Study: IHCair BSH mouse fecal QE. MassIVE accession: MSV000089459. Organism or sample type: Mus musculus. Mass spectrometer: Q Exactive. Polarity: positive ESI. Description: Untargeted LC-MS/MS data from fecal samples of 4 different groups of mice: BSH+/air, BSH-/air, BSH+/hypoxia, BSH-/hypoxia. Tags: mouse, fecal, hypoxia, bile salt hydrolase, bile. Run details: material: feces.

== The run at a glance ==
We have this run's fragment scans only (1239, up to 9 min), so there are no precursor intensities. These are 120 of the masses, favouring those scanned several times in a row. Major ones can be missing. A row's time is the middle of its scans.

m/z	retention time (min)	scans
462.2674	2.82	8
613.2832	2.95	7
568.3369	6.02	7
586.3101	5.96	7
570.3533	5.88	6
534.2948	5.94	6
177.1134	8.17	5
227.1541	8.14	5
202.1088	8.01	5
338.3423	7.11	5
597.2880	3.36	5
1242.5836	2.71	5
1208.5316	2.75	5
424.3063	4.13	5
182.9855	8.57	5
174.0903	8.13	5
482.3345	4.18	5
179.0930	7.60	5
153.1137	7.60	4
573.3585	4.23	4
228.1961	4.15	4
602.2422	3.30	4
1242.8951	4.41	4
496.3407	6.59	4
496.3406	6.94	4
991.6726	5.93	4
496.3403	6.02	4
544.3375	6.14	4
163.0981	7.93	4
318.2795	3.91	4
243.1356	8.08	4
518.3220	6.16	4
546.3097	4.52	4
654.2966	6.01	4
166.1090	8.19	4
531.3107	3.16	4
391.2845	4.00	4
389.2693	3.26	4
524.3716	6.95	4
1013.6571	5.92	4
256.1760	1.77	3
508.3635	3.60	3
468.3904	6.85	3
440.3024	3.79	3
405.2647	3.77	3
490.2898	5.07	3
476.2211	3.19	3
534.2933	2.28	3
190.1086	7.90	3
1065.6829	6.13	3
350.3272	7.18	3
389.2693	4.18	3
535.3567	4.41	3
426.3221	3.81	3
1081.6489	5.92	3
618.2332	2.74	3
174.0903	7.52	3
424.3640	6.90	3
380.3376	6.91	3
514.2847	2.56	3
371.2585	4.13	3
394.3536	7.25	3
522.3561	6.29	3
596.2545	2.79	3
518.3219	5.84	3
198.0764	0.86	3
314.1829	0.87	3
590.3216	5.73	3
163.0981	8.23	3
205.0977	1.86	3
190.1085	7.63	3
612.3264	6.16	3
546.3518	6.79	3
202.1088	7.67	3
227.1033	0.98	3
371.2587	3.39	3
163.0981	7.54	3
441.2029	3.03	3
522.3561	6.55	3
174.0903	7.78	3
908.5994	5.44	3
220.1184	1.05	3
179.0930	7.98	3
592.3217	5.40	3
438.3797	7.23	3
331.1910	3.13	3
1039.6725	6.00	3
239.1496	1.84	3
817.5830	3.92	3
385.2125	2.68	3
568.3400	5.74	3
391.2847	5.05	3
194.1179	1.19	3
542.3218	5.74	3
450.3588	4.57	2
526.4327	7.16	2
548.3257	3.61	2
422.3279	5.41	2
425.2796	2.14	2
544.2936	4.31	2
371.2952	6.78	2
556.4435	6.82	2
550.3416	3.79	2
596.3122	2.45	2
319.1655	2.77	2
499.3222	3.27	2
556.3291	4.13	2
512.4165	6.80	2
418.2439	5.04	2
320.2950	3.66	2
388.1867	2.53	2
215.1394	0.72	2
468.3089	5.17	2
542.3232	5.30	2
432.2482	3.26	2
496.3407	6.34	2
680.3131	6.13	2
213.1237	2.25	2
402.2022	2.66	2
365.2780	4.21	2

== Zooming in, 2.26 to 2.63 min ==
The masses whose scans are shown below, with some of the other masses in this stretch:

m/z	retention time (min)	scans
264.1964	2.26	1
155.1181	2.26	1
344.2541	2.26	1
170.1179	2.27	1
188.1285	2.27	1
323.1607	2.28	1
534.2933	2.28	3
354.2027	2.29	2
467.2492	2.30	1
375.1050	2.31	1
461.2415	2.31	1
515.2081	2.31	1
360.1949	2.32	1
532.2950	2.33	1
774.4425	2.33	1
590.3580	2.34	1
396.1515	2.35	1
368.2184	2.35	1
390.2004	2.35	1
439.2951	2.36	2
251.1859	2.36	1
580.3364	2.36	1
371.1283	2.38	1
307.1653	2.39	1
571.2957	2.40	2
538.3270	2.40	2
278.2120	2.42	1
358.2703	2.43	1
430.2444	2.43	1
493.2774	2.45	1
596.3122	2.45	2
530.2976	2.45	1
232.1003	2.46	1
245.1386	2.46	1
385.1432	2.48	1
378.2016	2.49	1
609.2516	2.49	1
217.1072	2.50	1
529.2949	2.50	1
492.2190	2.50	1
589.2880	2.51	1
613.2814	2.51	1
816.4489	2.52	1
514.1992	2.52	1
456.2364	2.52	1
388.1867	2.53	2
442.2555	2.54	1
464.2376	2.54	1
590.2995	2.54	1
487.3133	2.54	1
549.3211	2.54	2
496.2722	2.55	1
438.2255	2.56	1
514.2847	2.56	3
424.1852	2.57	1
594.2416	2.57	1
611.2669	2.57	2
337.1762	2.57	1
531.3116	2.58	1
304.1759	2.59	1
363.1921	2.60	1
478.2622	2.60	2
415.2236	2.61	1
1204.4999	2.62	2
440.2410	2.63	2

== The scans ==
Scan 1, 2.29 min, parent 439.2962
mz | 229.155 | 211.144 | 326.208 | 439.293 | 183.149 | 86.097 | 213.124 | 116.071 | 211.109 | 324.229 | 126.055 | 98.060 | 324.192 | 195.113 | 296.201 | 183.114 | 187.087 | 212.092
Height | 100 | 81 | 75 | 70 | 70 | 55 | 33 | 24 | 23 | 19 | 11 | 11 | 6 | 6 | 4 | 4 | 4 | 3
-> By mass alone: 116.071 C5H10NO2+, 98.060 C5H8NO+, 86.097 C5H12N+.

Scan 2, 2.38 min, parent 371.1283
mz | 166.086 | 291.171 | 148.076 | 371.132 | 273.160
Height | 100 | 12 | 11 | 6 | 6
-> Formula candidates: C16H23N2O6S+, score 0.30. Mass differences fit SO3 to 291.171.

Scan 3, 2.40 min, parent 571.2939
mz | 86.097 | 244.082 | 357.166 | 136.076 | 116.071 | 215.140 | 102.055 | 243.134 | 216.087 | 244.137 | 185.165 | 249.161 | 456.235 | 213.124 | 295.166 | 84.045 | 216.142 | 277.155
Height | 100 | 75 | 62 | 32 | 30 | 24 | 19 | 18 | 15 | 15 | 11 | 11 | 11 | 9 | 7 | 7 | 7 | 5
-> By mass alone: 136.076 C8H10NO+, 116.071 C5H10NO2+, 102.055 C4H8NO2+, 86.097 C5H12N+, 84.045 C4H6NO+.

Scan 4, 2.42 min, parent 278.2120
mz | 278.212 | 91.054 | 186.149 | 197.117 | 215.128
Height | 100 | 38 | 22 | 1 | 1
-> Likely formula C17H28NO2 ([M]+, ion C17H28NO2+). Estimated probability 0.85.
Candidates, with the chance of each:
- C[N+](C)(CCCCCCCC(=O)O)Cc1ccccc1 as [M]+ (in silico) 0.14
- 10-(benzylamino)decanoic acid, O=C(O)CCCCCCCCCNCc1ccccc1 as [M+H]+ 0.04
- 1-(3,5-dimethylpiperidin-1-yl)-3-phenylmethoxypropan-2-ol, CC1CC(C)CN(CC(O)COCc2ccccc2)C1 as [M+H]+ 0.04
- not listed 0.78
Fragment ions:
- m/z 91.054 C7H7+
- m/z 186.149 C10H20NO2+
- m/z 278.212 C17H28NO2+ (precursor)

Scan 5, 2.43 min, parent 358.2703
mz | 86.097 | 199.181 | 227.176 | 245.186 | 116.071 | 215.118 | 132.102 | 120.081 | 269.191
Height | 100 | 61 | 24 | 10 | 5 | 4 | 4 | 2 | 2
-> Likely formula C18H35N3O4 ([M+H]+, ion C18H36N3O4+). Estimated probability 0.98.
Candidates for C18H35N3O4 [M+H]+, with the chance of each:
- Leu-leu-leu, CC(C)CC(N)C(=O)NC(CC(C)C)C(=O)NC(CC(C)C)C(=O)O 0.15
- Ile-Ile-Ile, CCC(C)C(N)C(=O)NC(C(=O)NC(C(=O)O)C(C)CC)C(C)CC 0.04
- not listed 0.81
Fragment ions:
- m/z 86.097 C5H12N+
- m/z 116.071 C5H10NO2+
- m/z 199.181 C11H23N2O+
- m/z 227.176 C12H23N2O2+
- m/z 245.186 C12H25N2O3+

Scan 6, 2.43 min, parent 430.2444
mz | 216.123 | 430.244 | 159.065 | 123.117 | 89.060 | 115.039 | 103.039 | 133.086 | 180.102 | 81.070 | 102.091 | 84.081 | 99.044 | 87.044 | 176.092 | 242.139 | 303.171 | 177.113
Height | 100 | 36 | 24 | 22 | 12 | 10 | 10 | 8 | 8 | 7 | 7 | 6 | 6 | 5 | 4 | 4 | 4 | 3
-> [M+H]+ of C21H35NO8, probably COC(=O)CCC(=O)OCCN1C(C)(C)CC(OC(=O)CCC(=O)OC)CC1(C)C. Estimated probability 0.76.
Candidates for C21H35NO8 [M+H]+, with the chance of each:
- COC(=O)CCC(=O)OCCN1C(C)(C)CC(OC(=O)CCC(=O)OC)CC1(C)C 0.76
- not listed 0.24
Fragment ions:
- m/z 81.070 C6H9+
- m/z 84.081 C5H10N+ tetrahydropyridinium (piperidine type)
- m/z 87.044 C4H7O2+ from *CCC(=O)OC
- m/z 89.060 C4H9O2+ from *CCC(=O)OC
- m/z 99.044 C5H7O2+
- m/z 102.091 C5H12NO+
- m/z 103.039 C4H7O3+
- m/z 115.039 C5H7O3+ from *C(=O)CCC(=O)OC
- m/z 123.117 C9H15+
- m/z 133.086 C6H13O3+
- m/z 159.065 C7H11O4+ from *CCOC(=O)CCC(=O)OC
- m/z 176.092 C7H14NO4+
- m/z 180.102 C10H14NO2+
- m/z 216.123 C10H18NO4+
- m/z 430.244 C21H36NO8+ (precursor)

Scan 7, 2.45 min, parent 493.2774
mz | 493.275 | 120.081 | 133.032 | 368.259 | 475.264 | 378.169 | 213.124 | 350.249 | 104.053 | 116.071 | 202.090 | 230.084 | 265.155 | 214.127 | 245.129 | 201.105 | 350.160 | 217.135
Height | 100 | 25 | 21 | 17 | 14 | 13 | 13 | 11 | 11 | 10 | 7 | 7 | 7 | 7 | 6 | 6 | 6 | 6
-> By mass alone: 120.081 C8H10N+, 116.071 C5H10NO2+.

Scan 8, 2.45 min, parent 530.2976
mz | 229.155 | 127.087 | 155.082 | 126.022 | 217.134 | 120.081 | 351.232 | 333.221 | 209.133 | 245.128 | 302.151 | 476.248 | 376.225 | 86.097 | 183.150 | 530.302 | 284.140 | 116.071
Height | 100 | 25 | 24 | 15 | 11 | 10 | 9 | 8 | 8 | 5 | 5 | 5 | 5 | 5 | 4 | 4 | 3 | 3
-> Tentatively CCC(C)C(NC(=O)C1CCCN1C(=O)C(Cc1ccccc1)NC(=O)C1CCCN1C(=O)CN)C(=O)O or a related isomer (C27H39N5O6, [M+H]+). Estimated probability 0.52. Class: Polypeptides.
Candidates for C27H39N5O6 [M+H]+, with the chance of each:
- CCC(C)C(NC(=O)C1CCCN1C(=O)C(Cc1ccccc1)NC(=O)C1CCCN1C(=O)CN)C(=O)O 0.20
- CC(C)CC(NC(=O)C1CCCN1C(=O)C(Cc1ccccc1)NC(=O)C1CCCN1C(=O)CN)C(=O)O 0.13
- not listed 0.67
Fragment ions:
- m/z 86.097 C5H12N+
- m/z 120.081 C8H10N+
- m/z 127.087 C6H11N2O+
- m/z 155.082 C7H11N2O2+
- m/z 183.150 C10H19N2O+
- m/z 209.133 C16H17+
- m/z 217.134 C13H17N2O+
- m/z 229.155 C11H21N2O3+
- m/z 245.128 C14H17N2O2+
- m/z 302.151 C16H20N3O3+
- m/z 333.221 C24H29O+
- m/z 351.232 C24H31O2+
- m/z 376.225 C20H30N3O4+
- m/z 530.302 C27H40N5O6+ (precursor)

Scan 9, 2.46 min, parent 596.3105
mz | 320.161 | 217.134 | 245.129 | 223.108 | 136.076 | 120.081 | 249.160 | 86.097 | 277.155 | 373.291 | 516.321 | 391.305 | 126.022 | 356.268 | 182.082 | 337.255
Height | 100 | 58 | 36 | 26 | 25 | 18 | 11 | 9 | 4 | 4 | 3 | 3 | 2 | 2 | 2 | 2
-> By mass alone: 136.076 C8H10NO+, 120.081 C8H10N+, 86.097 C5H12N+.

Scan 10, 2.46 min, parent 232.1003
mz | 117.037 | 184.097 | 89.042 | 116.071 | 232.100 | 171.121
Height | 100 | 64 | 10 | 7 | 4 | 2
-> [M+H]+ of C10H17NO3S, probably 1-(4-methylsulfanylbutanoyl)pyrrolidine-2-carboxylic acid, CSCCCC(=O)N1CCCC1C(=O)O. Estimated probability 0.79. Class: Carboxylic acids and derivatives.
Candidates for C10H17NO3S [M+H]+, with the chance of each:
- 1-(4-methylsulfanylbutanoyl)pyrrolidine-2-carboxylic acid, CSCCCC(=O)N1CCCC1C(=O)O 0.79
- not listed 0.21
Fragment ions:
- m/z 89.042 C4H9S+ from *CCCSC
- m/z 116.071 C5H10NO2+ from *N1CCCC1C(=O)O
- m/z 117.037 C5H9OS+ from *C(=O)CCCSC
- m/z 184.097 C9H14NO3+
- m/z 232.100 C10H18NO3S+ (precursor)

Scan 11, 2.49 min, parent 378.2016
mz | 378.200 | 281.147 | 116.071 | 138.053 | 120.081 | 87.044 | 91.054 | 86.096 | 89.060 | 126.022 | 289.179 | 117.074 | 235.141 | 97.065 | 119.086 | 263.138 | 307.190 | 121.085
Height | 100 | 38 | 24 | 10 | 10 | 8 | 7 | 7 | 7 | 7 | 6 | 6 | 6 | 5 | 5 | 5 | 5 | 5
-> Likely formula C17H29N3O5 ([M+Na]+, ion C17H29N3NaO5+). A better scan would help confirm this. Estimated probability 0.79.
Fragment ions:
- m/z 86.096 C5H12N+
- m/z 87.044 C4H7O2+
- m/z 91.054 C7H7+
- m/z 97.065 C6H9O+
- m/z 116.071 C5H10NO2+
- m/z 119.086 C9H11+
- m/z 120.081 C8H10N+
- m/z 138.053 C5H9NNaO2+
- m/z 235.141 C11H20N2NaO2+
- m/z 263.138 C12H20N2NaO3+
- m/z 281.147 C12H22N2NaO4+
- m/z 289.179 C16H23N3O2+•
- m/z 378.200 C17H29N3NaO5+ (precursor)

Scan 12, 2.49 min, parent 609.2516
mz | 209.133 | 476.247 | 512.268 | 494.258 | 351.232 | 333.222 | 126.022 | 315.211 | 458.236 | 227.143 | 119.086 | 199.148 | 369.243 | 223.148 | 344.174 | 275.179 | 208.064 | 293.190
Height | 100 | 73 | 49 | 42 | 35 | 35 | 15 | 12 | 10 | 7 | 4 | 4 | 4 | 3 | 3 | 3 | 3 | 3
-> Ion formula probably C26H45N2O10S2+. Estimated probability 0.76. Class: Steroids and steroid derivatives.
Candidates for C26H41NO10S2 [M+NH4]+, with the chance of each:
- CC(CCC(=O)NCCS(=O)(=O)O)C1CCC2C3C(=O)CC4CC(=O)CCC4(C)C3CC(OS(=O)(=O)O)C12C (in silico) 0.11
- CC(CCC(=O)NCCS(=O)(=O)O)C1CCC2C3C(OS(=O)(=O)O)CC4=CC(=O)CCC4(C)C3CC(O)C12C (in silico) 0.04
- not listed 0.85
Fragment ions:
- m/z 119.086 C9H11+
- m/z 126.022 C2H8NO3S+
- m/z 199.148 C15H19+
- m/z 227.143 C16H19O+
- m/z 476.247 C22H38NO10+
- m/z 512.268 C26H42NO7S+

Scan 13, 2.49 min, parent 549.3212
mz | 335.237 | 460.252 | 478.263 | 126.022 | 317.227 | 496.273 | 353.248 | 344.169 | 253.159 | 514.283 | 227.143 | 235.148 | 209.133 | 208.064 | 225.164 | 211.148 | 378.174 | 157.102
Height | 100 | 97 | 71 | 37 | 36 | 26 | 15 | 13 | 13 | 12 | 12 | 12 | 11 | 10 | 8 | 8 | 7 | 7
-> Likely formula C26H45NO8S ([M+NH4]+, ion C26H49N2O8S+). Estimated probability 0.80. Class: Steroids and steroid derivatives.
Candidates for C26H45NO8S [M+NH4]+, with the chance of each:
- CC(CCC(=O)NCCS(=O)(=O)O)C1CCC2(O)C3C(O)CC4CC(O)CC(O)C4(C)C3CCC12C 0.07
- CC(CCC(=O)NCCS(=O)(=O)O)C1CCC2C3C(O)CC4C(O)C(O)CCC4(C)C3CC(O)C12C 0.04
- not listed 0.89
Fragment ions:
- m/z 126.022 C2H8NO3S+
- m/z 157.102 C12H13+
- m/z 208.064 C7H14NO4S+
- m/z 211.148 C16H19+
- m/z 225.164 C17H21+
- m/z 227.143 C16H19O+
- m/z 317.227 C16H33N2O2S+
- m/z 344.169 C16H26NO7+
- m/z 460.252 C26H38NO4S+
- m/z 478.263 C26H40NO5S+
- m/z 496.273 C26H42NO6S+
- m/z 514.283 C26H44NO7S+

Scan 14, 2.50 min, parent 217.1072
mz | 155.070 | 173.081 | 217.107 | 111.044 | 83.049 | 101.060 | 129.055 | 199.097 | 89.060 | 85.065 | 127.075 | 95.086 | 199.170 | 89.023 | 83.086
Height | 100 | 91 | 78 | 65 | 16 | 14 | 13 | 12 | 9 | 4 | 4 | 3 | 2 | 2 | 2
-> Tentatively Lactone G (AA-DEG), O=C1CCCCC(=O)OCCOCCO1 (C10H16O5, [M+H]+). Estimated probability 0.62.
Candidates for C10H16O5 [M+H]+, with the chance of each:
- Lactone G (AA-DEG), O=C1CCCCC(=O)OCCOCCO1 0.62
- not listed 0.38
Fragment ions:
- m/z 83.049 C5H7O+
- m/z 85.065 C5H9O+
- m/z 89.060 C4H9O2+
- m/z 101.060 C5H9O2+
- m/z 111.044 C6H7O2+
- m/z 129.055 C6H9O3+
- m/z 155.070 C8H11O3+
- m/z 173.081 C8H13O4+
- m/z 199.097 C10H15O4+
- m/z 217.107 C10H17O5+ (precursor)

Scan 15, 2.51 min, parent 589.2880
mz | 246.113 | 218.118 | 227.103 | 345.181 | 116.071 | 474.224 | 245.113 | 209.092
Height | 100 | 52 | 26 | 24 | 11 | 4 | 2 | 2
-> Ion formula probably C29H41N4O9+. Estimated probability 0.69.
Fragment ions:
- m/z 116.071 C5H10NO2+
- m/z 218.118 C13H16NO2+
- m/z 227.103 C10H15N2O4+
- m/z 246.113 C14H16NO3+
- m/z 345.181 C19H25N2O4+

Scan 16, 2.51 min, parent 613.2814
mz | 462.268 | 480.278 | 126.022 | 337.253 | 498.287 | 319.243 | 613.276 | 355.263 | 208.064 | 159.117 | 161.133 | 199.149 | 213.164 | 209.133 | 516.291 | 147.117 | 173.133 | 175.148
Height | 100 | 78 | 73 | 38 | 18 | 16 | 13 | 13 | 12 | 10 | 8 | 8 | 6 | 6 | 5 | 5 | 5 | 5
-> Tentatively 3-Sulfocholyltaurine, CC(CCC(=O)NCCS(=O)(=O)O)C1CCC2C3C(O)CC4CC(OS(=O)(=O)O)CCC4(C)C3CC(O)C12C or a related isomer (C26H45NO10S2, [M+NH4]+). Estimated probability 0.52. Class: Steroids and steroid derivatives.
Candidates for C26H45NO10S2 [M+NH4]+, with the chance of each:
- 3-Sulfocholyltaurine, CC(CCC(=O)NCCS(=O)(=O)O)C1CCC2C3C(O)CC4CC(OS(=O)(=O)O)CCC4(C)C3CC(O)C12C 0.26
- CC(CCC(=O)NCCS(=O)(=O)O)C1CCC2C3C(OS(=O)(=O)O)CC4CC(O)CCC4(C)C3CC(O)C12C 0.16
- not listed 0.58
Fragment ions:
- m/z 126.022 C2H8NO3S+
- m/z 147.117 C11H15+
- m/z 159.117 C12H15+
- m/z 161.133 C12H17+
- m/z 173.133 C13H17+
- m/z 175.148 C13H19+
- m/z 199.149 C15H19+
- m/z 208.064 C7H14NO4S+
- m/z 209.133 C16H17+
- m/z 213.164 C16H21+
- m/z 355.263 C24H35O2+
- m/z 462.268 C22H40NO9+
- m/z 613.276 C26H49N2O10S2+ (precursor)

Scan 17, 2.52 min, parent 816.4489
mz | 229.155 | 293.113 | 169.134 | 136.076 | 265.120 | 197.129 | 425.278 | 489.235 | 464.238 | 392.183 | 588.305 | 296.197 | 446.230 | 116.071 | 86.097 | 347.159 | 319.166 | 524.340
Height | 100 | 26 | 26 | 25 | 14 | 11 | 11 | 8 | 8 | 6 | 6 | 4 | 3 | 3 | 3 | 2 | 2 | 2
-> Likely formula C40H61N7O11 ([M+H]+, ion C40H62N7O11+). Estimated probability 0.87. Class: Carboxylic acids and derivatives.
Fragment ions:
- m/z 136.076 C8H10NO+
- m/z 169.134 C9H17N2O+
- m/z 197.129 C10H17N2O2+
- m/z 229.155 C11H21N2O3+
- m/z 296.197 C15H26N3O3+
- m/z 588.305 C29H42N5O8+

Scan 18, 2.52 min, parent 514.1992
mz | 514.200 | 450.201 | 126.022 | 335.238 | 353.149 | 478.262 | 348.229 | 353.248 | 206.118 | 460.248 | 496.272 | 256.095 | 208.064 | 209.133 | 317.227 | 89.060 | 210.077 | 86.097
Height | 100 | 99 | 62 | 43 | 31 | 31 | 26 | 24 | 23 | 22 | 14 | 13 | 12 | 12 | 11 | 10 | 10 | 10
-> By mass alone: 89.060 C4H9O2+, 86.097 C5H12N+.

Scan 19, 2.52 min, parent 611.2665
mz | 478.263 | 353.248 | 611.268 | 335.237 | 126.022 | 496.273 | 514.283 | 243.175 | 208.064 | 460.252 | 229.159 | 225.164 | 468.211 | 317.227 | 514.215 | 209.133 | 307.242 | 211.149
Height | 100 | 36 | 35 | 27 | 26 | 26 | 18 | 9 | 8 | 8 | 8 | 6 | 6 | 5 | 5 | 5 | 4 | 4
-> Likely formula C26H43NO10S2 ([M+NH4]+, ion C26H47N2O10S2+). Estimated probability 0.92. Class: Steroids and steroid derivatives.
Candidates for C26H43NO10S2 [M+NH4]+, with the chance of each:
- Taurocholenate sulfate, CC(C=CC(=O)NCCS(=O)(=O)O)C1CCC2C3C(O)CC4CC(OS(=O)(=O)O)CCC4(C)C3CC(O)C12C 0.10
- CC(CCC(=O)NCCS(=O)(=O)O)C1CCC2C3C(OS(=O)(=O)O)CC4CC(=O)CCC4(C)C3CC(O)C12C (in silico) 0.07
- CC(CCC(=O)NCCS(=O)(=O)O)C1CCC2C3C(O)CC4CC(=O)CCC4(C)C3CC(OS(=O)(=O)O)C12C (in silico) 0.04
- not listed 0.79
Fragment ions:
- m/z 126.022 C2H8NO3S+
- m/z 208.064 C7H14NO4S+
- m/z 225.164 C17H21+
- m/z 229.159 C16H21O+
- m/z 243.175 C17H23O+
- m/z 478.263 C22H40NO10+
- m/z 514.215 C21H40NO9S2+
- m/z 514.283 C26H44NO7S+
- m/z 611.268 C26H47N2O10S2+ (precursor)

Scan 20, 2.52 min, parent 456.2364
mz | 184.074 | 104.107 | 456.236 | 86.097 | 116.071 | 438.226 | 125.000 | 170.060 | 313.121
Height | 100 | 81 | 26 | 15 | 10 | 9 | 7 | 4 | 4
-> Likely formula C19H38NO9P ([M+H]+, ion C19H39NO9P+). Estimated probability 0.90. Class: Glycerophospholipids.
Candidates for C19H38NO9P [M+H]+, with the chance of each:
- CCOC(=O)CCCCCCCC(=O)OCC(O)COP(=O)([O-])OCC[N+](C)(C)C (in silico) 0.13
- not listed 0.87
Fragment ions:
- m/z 86.097 C5H12N+
- m/z 104.107 C5H14NO+
- m/z 116.071 C5H10NO2+
- m/z 125.000 C2H6O4P+
- m/z 170.060 C11H8NO+
- m/z 184.074 C5H15NO4P+
- m/z 438.226 C19H37NO8P+
- m/z 456.236 C19H39NO9P+ (precursor)

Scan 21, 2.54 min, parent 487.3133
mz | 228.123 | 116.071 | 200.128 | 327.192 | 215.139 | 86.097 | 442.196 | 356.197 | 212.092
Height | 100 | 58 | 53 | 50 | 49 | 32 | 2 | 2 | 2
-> Formula candidates: C23H43N4O7+, score 0.08. By mass alone: 116.071 C5H10NO2+, 86.097 C5H12N+.

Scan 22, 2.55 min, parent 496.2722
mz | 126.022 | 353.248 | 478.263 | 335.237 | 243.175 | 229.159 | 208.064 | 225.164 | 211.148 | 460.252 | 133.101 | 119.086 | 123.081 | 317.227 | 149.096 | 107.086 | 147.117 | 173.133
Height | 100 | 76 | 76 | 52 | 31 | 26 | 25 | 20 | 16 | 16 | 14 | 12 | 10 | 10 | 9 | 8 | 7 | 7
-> Appears at about the same time as scan 13, and the two masses fit one molecule, C26H45NO8S, as [M+NH4]+ there and [M+H-2H2O]+ here. The ion is then C26H42NO6S+.
Fragment ions:
- m/z 107.086 C8H11+
- m/z 119.086 C9H11+
- m/z 123.081 C8H11O+
- m/z 126.022 C2H8NO3S+
- m/z 133.101 C10H13+
- m/z 147.117 C11H15+
- m/z 149.096 C10H13O+
- m/z 173.133 C13H17+
- m/z 208.064 C7H14NO4S+
- m/z 211.148 C16H19+
- m/z 225.164 C17H21+
- m/z 229.159 C16H21O+
- m/z 243.175 C17H23O+
- m/z 317.227 C24H29+
- m/z 335.237 C24H31O+
- m/z 353.248 C24H33O2+
- m/z 460.252 C26H38NO4S+
- m/z 478.263 C26H40NO5S+

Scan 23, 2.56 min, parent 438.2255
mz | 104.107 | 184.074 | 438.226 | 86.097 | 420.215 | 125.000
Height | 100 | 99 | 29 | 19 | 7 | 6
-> Comes out with scan 20, and together they fit one molecule, C19H38NO9P, as [M+H]+ there and [M+H-H2O]+ here. So this ion is probably C19H37NO8P+.
Fragment ions:
- m/z 86.097 C5H12N+
- m/z 104.107 C5H14NO+
- m/z 125.000 C2H6O4P+
- m/z 184.074 C5H15NO4P+
- m/z 420.215 C19H35NO7P+
- m/z 438.226 C19H37NO8P+ (precursor)

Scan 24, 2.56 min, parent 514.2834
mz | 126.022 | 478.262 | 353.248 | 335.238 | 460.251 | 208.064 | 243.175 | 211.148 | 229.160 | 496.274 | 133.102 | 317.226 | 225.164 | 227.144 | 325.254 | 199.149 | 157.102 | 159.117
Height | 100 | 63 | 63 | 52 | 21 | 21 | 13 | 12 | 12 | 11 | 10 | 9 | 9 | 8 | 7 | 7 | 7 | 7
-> Comes out with scan 13, and together they fit one molecule, C26H45NO8S, as [M+NH4]+ there and [M+H-H2O]+ here. Going by this scan only: Tentatively 7-oxo-taurodeoxycholate, CC(CCC(=O)NCCS(=O)(=O)O)C1CCC2C3C(=O)CC4CC(O)CCC4(C)C3CC(O)C12C (C26H43NO7S, [M+H]+). Estimated probability 0.51. Class: Steroids and steroid derivatives.
Candidates for C26H43NO7S [M+H]+, with the chance of each:
- 7-oxo-taurodeoxycholate, CC(CCC(=O)NCCS(=O)(=O)O)C1CCC2C3C(=O)CC4CC(O)CCC4(C)C3CC(O)C12C 0.51
- not listed 0.49
Fragment ions:
- m/z 126.022 C2H8NO3S+
- m/z 133.102 C10H13+
- m/z 157.102 C12H13+
- m/z 159.117 C12H15+
- m/z 199.149 C15H19+
- m/z 208.064 C7H14NO4S+
- m/z 211.148 C16H19+
- m/z 225.164 C17H21+
- m/z 227.144 C16H19O+
- m/z 229.160 C16H21O+
- m/z 243.175 C17H23O+
- m/z 317.226 C24H29+
- m/z 325.254 C23H33O+
- m/z 335.238 C24H31O+
- m/z 353.248 C24H33O2+
- m/z 460.251 C26H38NO4S+
- m/z 478.262 C26H40NO5S+
- m/z 496.274 C26H42NO6S+

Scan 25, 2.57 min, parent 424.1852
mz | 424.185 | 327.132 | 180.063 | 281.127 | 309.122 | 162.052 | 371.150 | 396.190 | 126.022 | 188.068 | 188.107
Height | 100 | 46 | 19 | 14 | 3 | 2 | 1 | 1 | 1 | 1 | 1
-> Likely formula C21H27N3O5 ([M+Na]+, ion C21H27N3NaO5+). Estimated probability 0.97.
Candidates for C21H27N3O5 [M+Na]+, with the chance of each:
- CC(=O)N1CCCC1C(=O)NC(Cc1ccccc1)C(=O)N1CCCC1C(=O)O (in silico) 0.21
- not listed 0.79
Fragment ions:
- m/z 162.052 C7H9NNaO2+
- m/z 180.063 C7H11NNaO3+
- m/z 281.127 C15H18N2NaO2+
- m/z 309.122 C16H18N2NaO3+
- m/z 327.132 C16H20N2NaO4+
- m/z 424.185 C21H27N3NaO5+ (precursor)

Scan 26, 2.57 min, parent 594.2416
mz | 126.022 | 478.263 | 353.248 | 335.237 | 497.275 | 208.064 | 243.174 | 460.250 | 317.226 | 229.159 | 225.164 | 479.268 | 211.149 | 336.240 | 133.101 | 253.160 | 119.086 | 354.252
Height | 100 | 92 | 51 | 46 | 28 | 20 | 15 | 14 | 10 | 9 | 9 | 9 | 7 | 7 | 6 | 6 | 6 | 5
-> Appears at about the same time as scan 19, and the two masses fit one molecule, C26H43NO10S2, as [M+NH4]+ there and [M+H]+ here. That would make the ion C26H44NO10S2+.
Candidates for C26H43NO10S2 [M+H]+, with the chance of each:
- CC(CCC(=O)NCCS(=O)(=O)O)C1CCC2C3C(OS(=O)(=O)O)CC4CC(=O)CCC4(C)C3CC(O)C12C (in silico) 0.08
- CC(CCC(=O)NCCS(=O)(=O)O)C1CCC2C3C(O)C=C4CC(OS(=O)(=O)O)CCC4(C)C3CC(O)C12C 0.07
- CC(CCC(=O)NCCS(=O)(=O)O)C1CCC2C3C(O)CC4CC(=O)CCC4(C)C3CC(OS(=O)(=O)O)C12C (in silico) 0.06
- not listed 0.79
Fragment ions:
- m/z 119.086 C9H11+
- m/z 126.022 C2H8NO3S+
- m/z 133.101 C10H13+
- m/z 208.064 C7H14NO4S+
- m/z 211.149 C16H19+
- m/z 225.164 C17H21+
- m/z 229.159 C16H21O+
- m/z 243.174 C17H23O+
- m/z 253.160 C18H21O+
- m/z 317.226 C24H29+
- m/z 335.237 C24H31O+
- m/z 353.248 C24H33O2+
- m/z 460.250 C23H40O7S+•
- m/z 478.263 C22H40NO10+
- m/z 497.275 C26H41O9+

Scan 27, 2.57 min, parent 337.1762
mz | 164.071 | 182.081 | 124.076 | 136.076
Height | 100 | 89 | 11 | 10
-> The ion is C17H25N2O5+. Another ion of the same compound would help confirm this. Estimated probability 0.92.
Fragment ions:
- m/z 124.076 C7H10NO+
- m/z 136.076 C8H10NO+
- m/z 164.071 C9H10NO2+
- m/z 182.081 C9H12NO3+

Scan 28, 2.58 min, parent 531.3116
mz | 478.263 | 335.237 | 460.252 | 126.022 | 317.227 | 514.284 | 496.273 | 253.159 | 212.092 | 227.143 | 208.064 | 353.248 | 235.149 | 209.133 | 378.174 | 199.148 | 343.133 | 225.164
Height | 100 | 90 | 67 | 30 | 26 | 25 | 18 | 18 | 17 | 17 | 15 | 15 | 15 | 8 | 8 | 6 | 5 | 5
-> Appears at about the same time as scan 24, and together they fit one molecule, C26H43NO7S, as [M+H]+ there and [M+NH4]+ here. That would make the ion C26H47N2O7S+.
Candidates for C26H43NO7S [M+NH4]+, with the chance of each:
- 7-oxo-taurodeoxycholate, CC(CCC(=O)NCCS(=O)(=O)O)C1CCC2C3C(=O)CC4CC(O)CCC4(C)C3CC(O)C12C 0.44
- not listed 0.56
Fragment ions:
- m/z 126.022 C2H8NO3S+
- m/z 199.148 C15H19+
- m/z 208.064 C7H14NO4S+
- m/z 212.092 C10H14NO4+
- m/z 225.164 C17H21+
- m/z 227.143 C16H19O+
- m/z 343.133 C15H23N2O5S+
- m/z 460.252 C26H38NO4S+
- m/z 478.263 C26H40NO5S+
- m/z 496.273 C26H42NO6S+
- m/z 514.284 C26H44NO7S+

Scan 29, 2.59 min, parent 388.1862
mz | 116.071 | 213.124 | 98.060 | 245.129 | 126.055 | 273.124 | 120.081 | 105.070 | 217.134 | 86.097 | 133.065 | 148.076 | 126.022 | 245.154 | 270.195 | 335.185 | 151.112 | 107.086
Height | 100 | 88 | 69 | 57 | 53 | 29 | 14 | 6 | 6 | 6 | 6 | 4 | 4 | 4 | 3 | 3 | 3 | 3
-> Likely formula C20H25N3O5 ([M+H]+, ion C20H26N3O5+). Estimated probability 0.98. Class: Polypeptides.
Candidates for C20H25N3O5 [M+H]+, with the chance of each:
- O=CNC(Cc1ccccc1)C(=O)N1CCCC1C(=O)N1CCCC1C(=O)O (in silico) 0.17
- not listed 0.83
Fragment ions:
- m/z 86.097 C5H12N+
- m/z 98.060 C5H8NO+
- m/z 105.070 C8H9+
- m/z 116.071 C5H10NO2+
- m/z 120.081 C8H10N+
- m/z 126.055 C6H8NO2+
- m/z 133.065 C9H9O+
- m/z 148.076 C9H10NO+
- m/z 213.124 C10H17N2O3+
- m/z 217.134 C13H17N2O+
- m/z 245.129 C14H17N2O2+
- m/z 273.124 C15H17N2O3+

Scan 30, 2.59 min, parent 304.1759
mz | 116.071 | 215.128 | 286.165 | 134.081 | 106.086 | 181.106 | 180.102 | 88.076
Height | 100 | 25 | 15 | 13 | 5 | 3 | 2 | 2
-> Likely formula C14H25NO6 ([M+H]+, ion C14H26NO6+). Estimated probability 0.82.
Fragment ions:
- m/z 106.086 C4H12NO2+
- m/z 116.071 C5H10NO2+
- m/z 134.081 C5H12NO3+
- m/z 215.128 C11H19O4+
- m/z 286.165 C14H24NO5+

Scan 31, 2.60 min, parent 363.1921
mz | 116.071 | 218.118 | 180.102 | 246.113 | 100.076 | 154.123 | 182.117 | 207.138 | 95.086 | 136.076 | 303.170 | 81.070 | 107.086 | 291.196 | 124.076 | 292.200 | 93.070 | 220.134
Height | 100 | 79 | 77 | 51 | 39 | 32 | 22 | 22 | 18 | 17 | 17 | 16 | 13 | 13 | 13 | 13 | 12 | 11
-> Ion formula probably C19H27N2O5+. Estimated probability 0.59. Class: Carboxylic acids and derivatives.
Candidates for C19H26N2O5 [M+H]+, with the chance of each:
- CC(C)(C)OC(=O)NC(Cc1ccccc1)C(=O)N1CCCC1C(=O)O 0.40
- not listed 0.60
Fragment ions:
- m/z 81.070 C6H9+
- m/z 93.070 C7H9+
- m/z 95.086 C7H11+
- m/z 100.076 C5H10NO+
- m/z 107.086 C8H11+
- m/z 116.071 C5H10NO2+
- m/z 124.076 C7H10NO+
- m/z 136.076 C8H10NO+
- m/z 154.123 C9H16NO+
- m/z 180.102 C10H14NO2+
- m/z 182.117 C10H16NO2+
- m/z 207.138 C13H19O2+
- m/z 218.118 C13H16NO2+
- m/z 220.134 C13H18NO2+
- m/z 246.113 C14H16NO3+
- m/z 291.196 C18H27O3+
- m/z 303.170 C17H23N2O3+

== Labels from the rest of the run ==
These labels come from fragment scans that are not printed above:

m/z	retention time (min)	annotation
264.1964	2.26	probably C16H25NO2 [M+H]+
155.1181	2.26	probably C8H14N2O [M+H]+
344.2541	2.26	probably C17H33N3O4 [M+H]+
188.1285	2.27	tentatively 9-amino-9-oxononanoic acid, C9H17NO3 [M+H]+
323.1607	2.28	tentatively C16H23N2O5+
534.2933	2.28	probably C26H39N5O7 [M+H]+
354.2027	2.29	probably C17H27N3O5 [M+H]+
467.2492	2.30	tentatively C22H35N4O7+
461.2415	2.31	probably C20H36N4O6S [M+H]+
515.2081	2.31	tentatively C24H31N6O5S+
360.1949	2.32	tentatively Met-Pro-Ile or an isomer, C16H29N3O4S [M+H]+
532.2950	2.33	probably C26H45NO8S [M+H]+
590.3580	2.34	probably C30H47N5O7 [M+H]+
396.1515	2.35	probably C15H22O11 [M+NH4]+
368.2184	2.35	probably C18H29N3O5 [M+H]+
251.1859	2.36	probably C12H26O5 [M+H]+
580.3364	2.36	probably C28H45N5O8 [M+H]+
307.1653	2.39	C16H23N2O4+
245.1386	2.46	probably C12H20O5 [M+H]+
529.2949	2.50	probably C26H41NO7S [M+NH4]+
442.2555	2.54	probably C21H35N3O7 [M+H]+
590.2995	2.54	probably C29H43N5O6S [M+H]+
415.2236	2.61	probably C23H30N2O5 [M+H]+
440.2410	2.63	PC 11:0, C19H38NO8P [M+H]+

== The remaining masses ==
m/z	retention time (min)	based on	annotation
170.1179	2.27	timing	probably [M+H-H2O]+ of the molecule that gives 188.1285 (tentatively 9-amino-9-oxononanoic acid)
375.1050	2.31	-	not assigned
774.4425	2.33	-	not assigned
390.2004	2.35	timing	probably [M+Na]+ of the molecule that gives 368.2184 (C18H29N3O5)
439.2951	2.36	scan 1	not assigned
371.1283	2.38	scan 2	not assigned
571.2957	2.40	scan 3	not assigned
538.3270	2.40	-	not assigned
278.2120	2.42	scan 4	probably C17H28NO2 [M]+
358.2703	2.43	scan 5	probably C18H35N3O4 [M+H]+
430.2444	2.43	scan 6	likely COC(=O)CCC(=O)OCCN1C(C)(C)CC(OC(=O)CCC(=O)OC)CC1(C)C, C21H35NO8 [M+H]+, usually a lab contaminant
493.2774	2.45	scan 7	not assigned
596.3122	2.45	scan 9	not assigned
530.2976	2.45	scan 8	tentatively CCC(C)C(NC(=O)C1CCCN1C(=O)C(Cc1ccccc1)NC(=O)C1CCCN1C(=O)CN)C(=O)O or an isomer, C27H39N5O6 [M+H]+
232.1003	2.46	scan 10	likely 1-(4-methylsulfanylbutanoyl)pyrrolidine-2-carboxylic acid, C10H17NO3S [M+H]+
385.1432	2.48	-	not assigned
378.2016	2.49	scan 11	probably C17H29N3O5 [M+Na]+
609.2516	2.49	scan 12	tentatively C26H45N2O10S2+
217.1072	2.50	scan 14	tentatively Lactone G (AA-DEG), C10H16O5 [M+H]+, usually a lab contaminant
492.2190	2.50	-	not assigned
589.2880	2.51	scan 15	tentatively C29H41N4O9+
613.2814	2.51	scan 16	tentatively 3-Sulfocholyltaurine or an isomer, C26H45NO10S2 [M+NH4]+
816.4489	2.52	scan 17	probably C40H61N7O11 [M+H]+
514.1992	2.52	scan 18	not assigned
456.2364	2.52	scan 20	probably C19H38NO9P [M+H]+
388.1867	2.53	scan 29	probably C20H25N3O5 [M+H]+
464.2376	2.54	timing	probably [M+Na]+ of the molecule that gives 442.2555 (C21H35N3O7)
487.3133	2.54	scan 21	not assigned
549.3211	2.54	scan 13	probably C26H45NO8S [M+NH4]+
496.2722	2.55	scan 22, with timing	probably [M+H-H2O]+ of the molecule that gives 514.2847 (tentatively 7-oxo-taurodeoxycholate)
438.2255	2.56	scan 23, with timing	probably [M+H-H2O]+ of the molecule that gives 456.2364 (C19H38NO9P)
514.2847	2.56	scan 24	tentatively 7-oxo-taurodeoxycholate, C26H43NO7S [M+H]+
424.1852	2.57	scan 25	probably C21H27N3O5 [M+Na]+
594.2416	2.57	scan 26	probably C26H43NO10S2 [M+H]+
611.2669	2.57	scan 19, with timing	probably [M+NH4]+ of the molecule that gives 594.2416 (C26H43NO10S2)
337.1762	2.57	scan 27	probably C17H25N2O5+
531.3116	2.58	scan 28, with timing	probably [M+NH4]+ of the molecule that gives 514.2847 (tentatively 7-oxo-taurodeoxycholate)
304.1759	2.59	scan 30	probably C14H25NO6 [M+H]+
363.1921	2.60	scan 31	tentatively C19H27N2O5+
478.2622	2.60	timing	probably [M+H-2H2O]+ of the molecule that gives 514.2847 (tentatively 7-oxo-taurodeoxycholate)
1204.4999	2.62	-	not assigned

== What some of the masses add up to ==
- At 2.27 min, 2 masses probably come from one molecule, tentatively 9-amino-9-oxononanoic acid (C9H17NO3): 188.1285 [M+H]+ and 170.1179 [M+H-H2O]+.
- At 2.35 min, 2 masses probably come from one molecule, C18H29N3O5: 368.2184 [M+H]+ and 390.2004 [M+Na]+.
- At 2.52 min, 2 masses probably come from one molecule, C19H38NO9P: 456.2364 [M+H]+ and 438.2255 [M+H-H2O]+.
- At 2.54 min, 2 masses probably come from one molecule, C21H35N3O7: 442.2555 [M+H]+ and 464.2376 [M+Na]+.
- At 2.56 min, 4 masses probably come from one molecule, tentatively 7-oxo-taurodeoxycholate (C26H43NO7S): 514.2847 [M+H]+, 531.3116 [M+NH4]+, 496.2722 [M+H-H2O]+ and 478.2622 [M+H-2H2O]+.
- At 2.57 min, 2 masses probably come from one molecule, C26H43NO10S2: 594.2416 [M+H]+ and 611.2669 [M+NH4]+.